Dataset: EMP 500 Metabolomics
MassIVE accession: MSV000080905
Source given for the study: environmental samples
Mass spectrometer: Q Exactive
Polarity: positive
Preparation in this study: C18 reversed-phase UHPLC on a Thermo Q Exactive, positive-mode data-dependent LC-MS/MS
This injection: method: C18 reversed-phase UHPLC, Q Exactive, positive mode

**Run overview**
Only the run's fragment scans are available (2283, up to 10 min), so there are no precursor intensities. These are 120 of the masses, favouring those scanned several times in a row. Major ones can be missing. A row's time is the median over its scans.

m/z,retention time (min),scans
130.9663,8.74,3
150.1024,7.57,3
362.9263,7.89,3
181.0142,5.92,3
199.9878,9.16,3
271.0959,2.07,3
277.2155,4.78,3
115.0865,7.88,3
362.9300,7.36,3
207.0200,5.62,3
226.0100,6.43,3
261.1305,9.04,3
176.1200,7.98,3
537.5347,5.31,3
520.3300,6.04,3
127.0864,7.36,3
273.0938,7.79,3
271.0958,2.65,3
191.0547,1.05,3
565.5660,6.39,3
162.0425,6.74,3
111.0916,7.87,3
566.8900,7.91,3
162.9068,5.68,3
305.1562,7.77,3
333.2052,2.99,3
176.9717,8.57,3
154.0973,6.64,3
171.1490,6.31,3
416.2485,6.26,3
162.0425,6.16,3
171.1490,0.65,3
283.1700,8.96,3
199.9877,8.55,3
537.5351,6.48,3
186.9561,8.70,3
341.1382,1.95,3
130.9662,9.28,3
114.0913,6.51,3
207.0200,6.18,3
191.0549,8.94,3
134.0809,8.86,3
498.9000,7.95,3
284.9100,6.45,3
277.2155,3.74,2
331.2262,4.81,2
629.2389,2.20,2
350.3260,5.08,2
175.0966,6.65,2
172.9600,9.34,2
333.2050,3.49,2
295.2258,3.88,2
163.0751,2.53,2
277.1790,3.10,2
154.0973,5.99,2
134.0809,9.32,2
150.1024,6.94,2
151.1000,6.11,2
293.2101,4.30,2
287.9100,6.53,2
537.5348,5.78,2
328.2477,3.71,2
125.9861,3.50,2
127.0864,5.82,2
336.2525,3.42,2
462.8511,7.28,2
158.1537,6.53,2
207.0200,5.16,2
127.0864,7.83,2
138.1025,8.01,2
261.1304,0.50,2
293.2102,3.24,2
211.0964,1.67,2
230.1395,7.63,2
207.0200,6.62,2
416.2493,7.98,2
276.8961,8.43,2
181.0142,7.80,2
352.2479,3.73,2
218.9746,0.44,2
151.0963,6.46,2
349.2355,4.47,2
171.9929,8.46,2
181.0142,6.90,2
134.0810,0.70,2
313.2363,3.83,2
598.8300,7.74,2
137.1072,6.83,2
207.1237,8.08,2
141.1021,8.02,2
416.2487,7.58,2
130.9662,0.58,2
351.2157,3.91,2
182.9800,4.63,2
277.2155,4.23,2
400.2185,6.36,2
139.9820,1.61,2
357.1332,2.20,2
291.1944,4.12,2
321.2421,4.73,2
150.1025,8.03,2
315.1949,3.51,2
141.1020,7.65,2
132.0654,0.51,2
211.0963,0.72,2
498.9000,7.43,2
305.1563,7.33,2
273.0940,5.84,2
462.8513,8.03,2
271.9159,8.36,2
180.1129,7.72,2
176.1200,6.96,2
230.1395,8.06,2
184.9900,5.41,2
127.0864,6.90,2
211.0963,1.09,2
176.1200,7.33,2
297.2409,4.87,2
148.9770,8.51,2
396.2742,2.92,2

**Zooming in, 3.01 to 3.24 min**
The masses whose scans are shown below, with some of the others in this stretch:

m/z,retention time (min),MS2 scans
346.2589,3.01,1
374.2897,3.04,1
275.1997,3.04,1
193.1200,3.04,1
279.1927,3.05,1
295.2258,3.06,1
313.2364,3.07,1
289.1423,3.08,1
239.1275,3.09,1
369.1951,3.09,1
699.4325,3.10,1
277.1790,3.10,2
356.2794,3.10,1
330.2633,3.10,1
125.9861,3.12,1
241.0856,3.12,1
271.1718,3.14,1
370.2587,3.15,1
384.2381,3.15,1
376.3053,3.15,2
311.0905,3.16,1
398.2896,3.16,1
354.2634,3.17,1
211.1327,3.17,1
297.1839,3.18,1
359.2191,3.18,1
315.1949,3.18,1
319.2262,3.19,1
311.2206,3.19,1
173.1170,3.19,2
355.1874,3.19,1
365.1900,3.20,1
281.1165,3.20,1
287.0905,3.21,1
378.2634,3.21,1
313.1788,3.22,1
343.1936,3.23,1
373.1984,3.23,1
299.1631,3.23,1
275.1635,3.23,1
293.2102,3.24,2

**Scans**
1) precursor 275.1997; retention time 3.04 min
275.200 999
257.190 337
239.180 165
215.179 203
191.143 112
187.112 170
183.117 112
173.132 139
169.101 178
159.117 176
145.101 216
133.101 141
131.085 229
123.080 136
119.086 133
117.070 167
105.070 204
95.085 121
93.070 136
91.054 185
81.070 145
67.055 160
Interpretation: The ion is C18H27O2+. (p = 1.00).
Assigned peaks: 67.055: C5H7+; 81.070: C6H9+; 91.054: C7H7+; 93.070: C7H9+; 95.085: C7H11+; 105.070: C8H9+; 117.070: C9H9+; 119.086: C9H11+; 123.080: C8H11O+; 131.085: C10H11+; 133.101: C10H13+; 145.101: C11H13+; 159.117: C12H15+; 173.132: C13H17+; 187.112: C13H15O+ (loss of C5H12O); 191.143: C13H19O+ (loss of C5H8O); 215.179: C16H23+ (loss of C2H4O2); 239.180: C18H23+ (loss of 2 H2O); 257.190: C18H25O+ (loss of H2O); 275.200: C18H27O2+ precursor

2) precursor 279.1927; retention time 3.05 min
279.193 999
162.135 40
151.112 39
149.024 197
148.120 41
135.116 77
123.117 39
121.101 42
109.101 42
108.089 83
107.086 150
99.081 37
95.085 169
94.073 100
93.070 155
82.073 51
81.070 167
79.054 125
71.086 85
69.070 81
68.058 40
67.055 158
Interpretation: Low-mass fragments fit 123.117 C9H15+, 109.101 C8H13+, 99.081 C6H11O+, 95.085 C7H11+, 81.070 C6H9+, 79.054 C6H7+, 71.086 C5H11+, 69.070 C5H9+, 67.055 C5H7+.

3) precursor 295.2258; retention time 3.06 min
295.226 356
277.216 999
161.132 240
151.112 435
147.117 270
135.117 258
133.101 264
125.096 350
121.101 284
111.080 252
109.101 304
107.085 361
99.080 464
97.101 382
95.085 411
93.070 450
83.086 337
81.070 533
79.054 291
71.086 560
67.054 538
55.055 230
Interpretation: The ion is C18H31O3+. (p = 1.00).
Assigned peaks: 55.055: C4H7+; 67.054: C5H7+; 71.086: C5H11+; 79.054: C6H7+; 81.070: C6H9+; 83.086: C6H11+; 93.070: C7H9+; 95.085: C7H11+; 97.101: C7H13+; 99.080: C6H11O+; 107.085: C8H11+; 109.101: C8H13+; 111.080: C7H11O+; 121.101: C9H13+; 125.096: C8H13O+; 133.101: C10H13+; 135.117: C10H15+; 147.117: C11H15+; 151.112: C10H15O+; 161.132: C12H17+; 277.216: C18H29O2+ (loss of H2O); 295.226: C18H31O3+ precursor

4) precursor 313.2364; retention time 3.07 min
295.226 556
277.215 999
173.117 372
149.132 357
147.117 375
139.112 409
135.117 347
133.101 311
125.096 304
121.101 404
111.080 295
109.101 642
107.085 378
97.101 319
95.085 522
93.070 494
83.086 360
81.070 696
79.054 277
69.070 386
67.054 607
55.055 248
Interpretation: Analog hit: FA 18:2;O3 | [M+H-H2O]+ | delta +2.0157 | +H2. Ion formula C18H33O4+. Suggests two more hydrogens (a reduced form). The link is tentative.
Assigned peaks: 55.055: C4H7+; 67.054: C5H7+; 69.070: C5H9+; 79.054: C6H7+; 81.070: C6H9+; 83.086: C6H11+; 93.070: C7H9+; 95.085: C7H11+; 97.101: C7H13+; 107.085: C8H11+; 109.101: C8H13+; 111.080: C7H11O+; 121.101: C9H13+; 125.096: C8H13O+; 133.101: C10H13+; 135.117: C10H15+; 139.112: C9H15O+; 147.117: C11H15+; 149.132: C11H17+; 277.215: C18H29O2+ (loss of 2 H2O); 295.226: C18H31O3+ (loss of H2O)

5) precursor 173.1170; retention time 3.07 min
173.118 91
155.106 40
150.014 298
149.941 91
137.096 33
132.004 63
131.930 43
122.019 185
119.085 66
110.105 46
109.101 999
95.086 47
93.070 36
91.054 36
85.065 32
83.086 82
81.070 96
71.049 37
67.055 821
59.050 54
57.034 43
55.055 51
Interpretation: Ion C9H17O3+, likely [M+H]+ of C9H16O3; structure open. (p = 0.93).
Assigned peaks: 55.055: C4H7+; 57.034: C3H5O+; 59.050: C3H7O+; 67.055: C5H7+; 81.070: C6H9+ (loss of C3H8O3); 83.086: C6H11+ (loss of C3H6O3); 95.086: C7H11+ (loss of C2H6O3); 109.101: C8H13+ (loss of CH2O2 + H2O); 119.085: C9H11+ (loss of 3 H2O); 155.106: C9H15O2+ (loss of H2O); 173.118: C9H17O3+ precursor

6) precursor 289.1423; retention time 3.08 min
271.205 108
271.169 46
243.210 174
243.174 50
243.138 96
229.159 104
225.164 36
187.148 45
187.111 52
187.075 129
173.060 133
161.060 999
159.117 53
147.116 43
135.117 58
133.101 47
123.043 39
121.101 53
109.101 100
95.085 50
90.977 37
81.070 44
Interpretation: Ion C17H21O4+, likely [M+H]+ of C17H20O4; structure open. (p = 0.94). Class: Prenol lipids.
Chance of each structure for C17H20O4 [M+H]+: CC1(C(=O)O)CCCC2(C)c3ccc(O)cc3C(=O)CC12 0.44; other 0.56
Assigned peaks: 81.070: C6H9+; 95.085: C7H11+; 109.101: C8H13+; 121.101: C9H13+; 133.101: C10H13+; 135.117: C10H15+; 147.116: C11H15+; 159.117: C12H15+; 161.060: C10H9O2+; 173.060: C11H9O2+; 187.075: C12H11O2+; 187.111: C13H15O+; 187.148: C14H19+; 243.138: C16H19O2+ (loss of CH2O2)

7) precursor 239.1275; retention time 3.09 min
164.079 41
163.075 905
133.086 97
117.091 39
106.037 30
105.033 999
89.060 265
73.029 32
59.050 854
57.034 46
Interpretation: Ion C13H19O4+, likely [M+H]+ of C13H18O4; structure open. (p = 0.98).
Chance of each structure for C13H18O4 [M+H]+: 2-[2-(2-methoxyethoxy)ethoxy]-1-phenylethanone, COCCOCCOCC(=O)c1ccccc1 0.14; 1-(2-hydroxypropoxy)propan-2-yl benzoate, CC(O)COCC(C)OC(=O)c1ccccc1 0.09; other 0.77
Assigned peaks: 57.034: C3H5O+; 59.050: C3H7O+; 89.060: C4H9O2+; 105.033: C7H5O+; 133.086: C6H13O3+; 163.075: C10H11O2+ (loss of C3H8O2)

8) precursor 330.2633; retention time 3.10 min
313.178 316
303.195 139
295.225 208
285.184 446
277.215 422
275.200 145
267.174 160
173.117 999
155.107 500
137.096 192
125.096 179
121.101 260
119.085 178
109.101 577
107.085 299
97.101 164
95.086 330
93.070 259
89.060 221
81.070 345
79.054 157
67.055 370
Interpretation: Ion C18H36NO4+, likely [M+NH4]+ of C18H32O4; structure open. (p = 0.93).
Assigned peaks: 67.055: C5H7+; 79.054: C6H7+; 81.070: C6H9+; 93.070: C7H9+; 95.086: C7H11+; 97.101: C7H13+; 107.085: C8H11+; 109.101: C8H13+; 119.085: C9H11+; 121.101: C9H13+; 125.096: C8H13O+; 137.096: C9H13O+; 155.107: C9H15O2+; 173.117: C9H17O3+

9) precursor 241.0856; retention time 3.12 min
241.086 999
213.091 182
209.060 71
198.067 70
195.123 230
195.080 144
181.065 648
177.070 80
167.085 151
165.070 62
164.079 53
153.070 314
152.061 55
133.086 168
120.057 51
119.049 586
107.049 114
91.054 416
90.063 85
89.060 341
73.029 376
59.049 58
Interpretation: The ion is C15H13O3+. (p = 0.99).
Assigned peaks: 59.049: C3H7O+; 73.029: C3H5O2+; 91.054: C7H7+; 107.049: C7H7O+; 119.049: C8H7O+; 153.070: C12H9+ (loss of C3H4O3); 165.070: C13H9+ (loss of C2H4O3); 167.085: C13H11+ (loss of C2H2O3); 177.070: C14H9+ (loss of CH2O2 + H2O); 181.065: C13H9O+ (loss of C2H4O2); 195.080: C14H11O+ (loss of CH2O2); 198.067: C13H10O2+•; 209.060: C14H9O2+ (loss of CH4O); 213.091: C14H13O2+ (loss of CO); 241.086: C15H13O3+ precursor

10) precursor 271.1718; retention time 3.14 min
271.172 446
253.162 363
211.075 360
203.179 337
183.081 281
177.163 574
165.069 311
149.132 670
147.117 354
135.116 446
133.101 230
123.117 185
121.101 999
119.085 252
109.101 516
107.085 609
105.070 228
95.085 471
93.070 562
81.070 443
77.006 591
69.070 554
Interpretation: Ion formula probably C15H27O2S+. (p = 0.85).
Assigned peaks: 69.070: C5H9+; 77.006: C2H5OS+; 81.070: C6H9+; 93.070: C7H9+; 95.085: C7H11+; 105.070: C8H9+; 107.085: C8H11+; 109.101: C8H13+; 119.085: C9H11+; 121.101: C9H13+; 123.117: C9H15+; 133.101: C10H13+; 135.116: C10H15+; 147.117: C11H15+; 149.132: C11H17+; 177.163: C13H21+ (loss of C2H6O2S); 203.179: C15H23+; 253.162: C15H25OS+ (loss of H2O); 271.172: C15H27O2S+ precursor

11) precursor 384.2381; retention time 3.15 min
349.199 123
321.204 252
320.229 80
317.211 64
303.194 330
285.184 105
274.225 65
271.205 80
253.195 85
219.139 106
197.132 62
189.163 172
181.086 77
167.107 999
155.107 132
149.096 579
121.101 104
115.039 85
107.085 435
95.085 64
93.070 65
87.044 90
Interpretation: Ion C20H34NO6+, likely [M+NH4]+ of C20H30O6; structure open. (p = 0.93).
Assigned peaks: 87.044: C4H7O2+; 93.070: C7H9+; 95.085: C7H11+; 107.085: C8H11+; 115.039: C5H7O3+; 121.101: C9H13+; 149.096: C10H13O+; 155.107: C9H15O2+; 167.107: C10H15O2+; 181.086: C10H13O3+; 189.163: C14H21+; 197.132: C15H17+; 219.139: C14H19O2+; 253.195: C19H25+; 271.205: C19H27O+

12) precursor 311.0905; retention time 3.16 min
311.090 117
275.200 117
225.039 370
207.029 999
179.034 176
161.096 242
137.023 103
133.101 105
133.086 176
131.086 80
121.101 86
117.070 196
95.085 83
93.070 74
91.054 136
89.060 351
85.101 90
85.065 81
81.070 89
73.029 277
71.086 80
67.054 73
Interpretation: Ion formula probably C18H15O5+. (p = 0.83).
Assigned peaks: 67.054: C5H7+; 73.029: C3H5O2+; 81.070: C6H9+; 91.054: C7H7+; 93.070: C7H9+; 117.070: C9H9+; 131.086: C10H11+; 137.023: C7H5O3+; 179.034: C9H7O4+; 207.029: C10H7O5+; 311.090: C18H15O5+ precursor

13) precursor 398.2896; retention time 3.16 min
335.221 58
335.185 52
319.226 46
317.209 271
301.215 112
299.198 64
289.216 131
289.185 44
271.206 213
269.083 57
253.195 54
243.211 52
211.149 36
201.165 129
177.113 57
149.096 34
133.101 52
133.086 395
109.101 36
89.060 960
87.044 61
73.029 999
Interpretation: Ion C22H40NO5+, likely [M+NH4]+ of C22H36O5; structure open. (p = 0.93).
Assigned peaks: 73.029: C3H5O2+; 87.044: C4H7O2+; 133.101: C10H13+; 201.165: C15H21+; 253.195: C19H25+; 271.206: C19H27O+; 289.216: C19H29O2+; 301.215: C20H29O2+; 319.226: C20H31O3+; 335.221: C20H31O4+

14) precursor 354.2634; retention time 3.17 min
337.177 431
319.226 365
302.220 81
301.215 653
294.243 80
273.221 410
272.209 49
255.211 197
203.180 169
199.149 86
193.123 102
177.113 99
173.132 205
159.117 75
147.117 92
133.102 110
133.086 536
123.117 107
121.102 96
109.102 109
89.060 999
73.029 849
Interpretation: Ion C20H36NO4+, likely [M+NH4]+ of C20H32O4; structure open. (p = 0.99).
Chance of each structure for C20H32O4 [M+NH4]+: C=C1C(O)CC2C(C)(C(=O)O)CCCC2(C)C1CCC(C)=CCO 0.07; CC1(C(=O)O)CCCC2(C)C3CCC4CC3(CCC12)CC4(O)CO 0.04; other 0.89
Assigned peaks: 73.029: C3H5O2+; 109.102: C8H13+; 121.102: C9H13+; 123.117: C9H15+; 133.102: C10H13+; 147.117: C11H15+; 159.117: C12H15+; 173.132: C13H17+; 193.123: C12H17O2+; 203.180: C15H23+; 255.211: C19H27+; 273.221: C19H29O+; 294.243: C18H32NO2+ (loss of C2H4O2); 301.215: C20H29O2+ (loss of 2 H2O + NH3); 319.226: C20H31O3+ (loss of H2O + NH3)

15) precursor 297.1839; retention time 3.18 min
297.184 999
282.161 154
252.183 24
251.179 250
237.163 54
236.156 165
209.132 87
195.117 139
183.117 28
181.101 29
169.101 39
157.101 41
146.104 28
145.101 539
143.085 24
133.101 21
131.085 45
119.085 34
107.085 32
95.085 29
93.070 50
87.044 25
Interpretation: The ion is C20H25O2+. (p = 1.00). Class: Prenol lipids.
Assigned peaks: 87.044: C4H7O2+; 93.070: C7H9+; 95.085: C7H11+; 107.085: C8H11+; 119.085: C9H11+; 131.085: C10H11+; 143.085: C11H11+; 145.101: C11H13+; 157.101: C12H13+; 169.101: C13H13+; 181.101: C14H13+; 183.117: C14H15+; 195.117: C15H15+; 209.132: C16H17+ (loss of C4H8O2); 236.156: C18H20+•; 237.163: C18H21+ (loss of C2H4O2); 251.179: C19H23+ (loss of CH2O2); 282.161: C19H22O2+•; 297.184: C20H25O2+ precursor

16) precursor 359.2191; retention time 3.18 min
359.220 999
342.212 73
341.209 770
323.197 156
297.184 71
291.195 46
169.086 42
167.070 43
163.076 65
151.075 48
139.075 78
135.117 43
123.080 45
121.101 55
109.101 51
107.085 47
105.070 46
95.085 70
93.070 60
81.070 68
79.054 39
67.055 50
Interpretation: Appears at about the same time as scan 14, and together they fit one molecule, C20H32O4, as [M+NH4]+ there and [M+Na]+ here. So this ion is probably C20H32NaO4+.
Assigned peaks: 67.055: C5H7+; 79.054: C6H7+; 81.070: C6H9+; 93.070: C7H9+; 95.085: C7H11+; 105.070: C8H9+; 107.085: C8H11+; 109.101: C8H13+; 121.101: C9H13+; 123.080: C8H11O+; 135.117: C10H15+; 139.075: C8H11O2+; 151.075: C9H11O2+; 163.076: C10H11O2+; 167.070: C9H11O3+; 169.086: C9H13O3+; 291.195: C18H27O3+ (loss of C2H5NaO); 341.209: C20H30NaO3+ (loss of H2O); 359.220: C20H32NaO4+ precursor

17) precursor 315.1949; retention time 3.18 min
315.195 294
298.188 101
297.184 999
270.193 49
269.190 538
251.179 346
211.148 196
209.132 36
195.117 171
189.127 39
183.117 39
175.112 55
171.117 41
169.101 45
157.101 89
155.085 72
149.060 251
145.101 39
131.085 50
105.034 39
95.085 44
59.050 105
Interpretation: The ion is C20H27O3+. (p = 1.00). Class: Prenol lipids.
Assigned peaks: 59.050: C3H7O+; 95.085: C7H11+; 131.085: C10H11+; 149.060: C9H9O2+; 155.085: C12H11+; 157.101: C12H13+; 169.101: C13H13+; 171.117: C13H15+; 175.112: C12H15O+; 195.117: C15H15+; 211.148: C16H19+; 251.179: C19H23+ (loss of CH2O2 + H2O); 269.190: C19H25O+ (loss of CH2O2); 297.184: C20H25O2+ (loss of H2O); 315.195: C20H27O3+ precursor

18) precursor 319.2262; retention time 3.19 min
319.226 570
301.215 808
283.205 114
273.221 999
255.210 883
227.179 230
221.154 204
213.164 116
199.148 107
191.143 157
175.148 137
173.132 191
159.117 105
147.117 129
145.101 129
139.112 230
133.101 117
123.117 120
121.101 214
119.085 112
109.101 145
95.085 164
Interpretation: Appears at about the same time as scan 14, and the two masses fit one molecule, C20H32O4, as [M+NH4]+ there and [M+H-H2O]+ here. The ion is then C20H31O3+.
Assigned peaks: 95.085: C7H11+; 109.101: C8H13+; 119.085: C9H11+; 121.101: C9H13+; 123.117: C9H15+; 133.101: C10H13+; 139.112: C9H15O+; 145.101: C11H13+; 147.117: C11H15+; 159.117: C12H15+; 173.132: C13H17+; 175.148: C13H19+; 191.143: C13H19O+; 199.148: C15H19+; 213.164: C16H21+; 221.154: C14H21O2+ (loss of C6H10O); 227.179: C17H23+ (loss of C3H8O3); 255.210: C19H27+ (loss of CH2O2 + H2O); 273.221: C19H29O+ (loss of CH2O2); 283.205: C20H27O+ (loss of 2 H2O); 301.215: C20H29O2+ (loss of H2O); 319.226: C20H31O3+ precursor

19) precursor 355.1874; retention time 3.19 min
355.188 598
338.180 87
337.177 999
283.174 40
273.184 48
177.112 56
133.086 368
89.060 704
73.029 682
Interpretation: Ion C20H28NaO4+, likely [M+Na]+ of C20H28O4; structure open. (p = 0.97).
Assigned peaks: 73.029: C3H5O2+; 273.184: C18H25O2+ (loss of C2H3NaO2); 337.177: C20H26NaO3+ (loss of H2O); 355.188: C20H28NaO4+ precursor

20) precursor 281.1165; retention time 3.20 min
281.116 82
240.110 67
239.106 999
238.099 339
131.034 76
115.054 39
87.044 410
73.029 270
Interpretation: The ion is C18H17O3+. (p = 0.98).
Assigned peaks: 73.029: C3H5O2+; 87.044: C4H7O2+; 238.099: C16H14O2+•; 239.106: C16H15O2+ (loss of C2H2O); 281.116: C18H17O3+ precursor

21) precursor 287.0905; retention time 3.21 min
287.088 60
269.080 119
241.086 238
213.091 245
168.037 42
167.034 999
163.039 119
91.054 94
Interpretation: Ion C16H15O5+, likely [M+H]+ of C16H14O5; structure open. (p = 1.00). Class: Flavonoids.
Chance of each structure for C16H14O5 [M+H]+: 3,5,7-trihydroxy-6-methyl-2-phenyl-2,3-dihydrochromen-4-one, Cc1c(O)cc2c(c1O)C(=O)C(O)C(c1ccccc1)O2 0.12; 4,5-dihydroxy-7-methoxy-2-phenyl-4H-chromen-3-one, COc1cc(O)c2c(c1)OC(c1ccccc1)C(=O)C2O 0.03; other 0.85
Assigned peaks: 91.054: C7H7+; 163.039: C9H7O3+; 167.034: C8H7O4+; 213.091: C14H13O2+ (loss of C2H2O3); 241.086: C15H13O3+ (loss of CH2O2); 269.080: C16H13O4+ (loss of H2O); 287.088: C16H15O5+ precursor

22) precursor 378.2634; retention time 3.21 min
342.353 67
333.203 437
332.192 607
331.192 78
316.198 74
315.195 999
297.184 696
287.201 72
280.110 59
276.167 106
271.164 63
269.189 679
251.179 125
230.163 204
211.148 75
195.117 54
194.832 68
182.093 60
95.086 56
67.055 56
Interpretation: The ion is C22H36NO4+.

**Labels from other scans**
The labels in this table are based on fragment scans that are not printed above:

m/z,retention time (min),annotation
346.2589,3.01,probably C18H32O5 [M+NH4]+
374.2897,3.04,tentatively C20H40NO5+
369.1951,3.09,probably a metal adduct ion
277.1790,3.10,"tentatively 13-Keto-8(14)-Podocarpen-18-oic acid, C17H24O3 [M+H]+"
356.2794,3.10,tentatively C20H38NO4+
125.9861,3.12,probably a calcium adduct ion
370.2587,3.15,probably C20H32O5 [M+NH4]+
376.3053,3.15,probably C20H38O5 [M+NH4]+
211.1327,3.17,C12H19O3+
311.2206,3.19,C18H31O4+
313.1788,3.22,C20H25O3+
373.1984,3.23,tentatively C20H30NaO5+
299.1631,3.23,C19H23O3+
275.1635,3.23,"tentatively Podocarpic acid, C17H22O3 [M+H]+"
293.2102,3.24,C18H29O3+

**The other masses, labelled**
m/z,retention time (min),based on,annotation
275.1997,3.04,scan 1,C18H27O2+
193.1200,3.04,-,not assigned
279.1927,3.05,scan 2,not assigned
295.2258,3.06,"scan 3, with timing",probably [M+H-H2O]+ of the molecule that gives 330.2633 (C18H32O4)
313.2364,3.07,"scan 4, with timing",probably [M+H]+ of the molecule that gives 330.2633 (C18H32O4)
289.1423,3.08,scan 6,probably C17H20O4 [M+H]+
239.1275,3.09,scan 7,probably C13H18O4 [M+H]+
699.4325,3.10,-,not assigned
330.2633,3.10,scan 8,probably C18H32O4 [M+NH4]+
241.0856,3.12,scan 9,C15H13O3+
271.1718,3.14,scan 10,tentatively C15H27O2S+
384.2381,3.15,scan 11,probably C20H30O6 [M+NH4]+
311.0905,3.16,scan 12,tentatively C18H15O5+
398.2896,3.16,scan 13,probably C22H36O5 [M+NH4]+
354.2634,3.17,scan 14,probably C20H32O4 [M+NH4]+
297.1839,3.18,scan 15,C20H25O2+
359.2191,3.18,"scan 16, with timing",probably [M+Na]+ of the molecule that gives 354.2634 (C20H32O4)
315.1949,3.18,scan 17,C20H27O3+
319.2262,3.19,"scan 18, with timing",probably [M+H-H2O]+ of the molecule that gives 354.2634 (C20H32O4)
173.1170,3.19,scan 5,probably C9H16O3 [M+H]+
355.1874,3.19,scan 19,probably C20H28O4 [M+Na]+
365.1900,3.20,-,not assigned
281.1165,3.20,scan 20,C18H17O3+
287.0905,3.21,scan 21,probably C16H14O5 [M+H]+
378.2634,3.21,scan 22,probably C22H36NO4+
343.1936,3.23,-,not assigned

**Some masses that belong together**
- At 3.10 min, 3 masses probably come from one molecule, C18H32O4: 330.2633 [M+NH4]+, 313.2364 [M+H]+ and 295.2258 [M+H-H2O]+.
- At 3.17 min, 3 masses probably come from one molecule, C20H32O4: 354.2634 [M+NH4]+, 359.2191 [M+Na]+ and 319.2262 [M+H-H2O]+.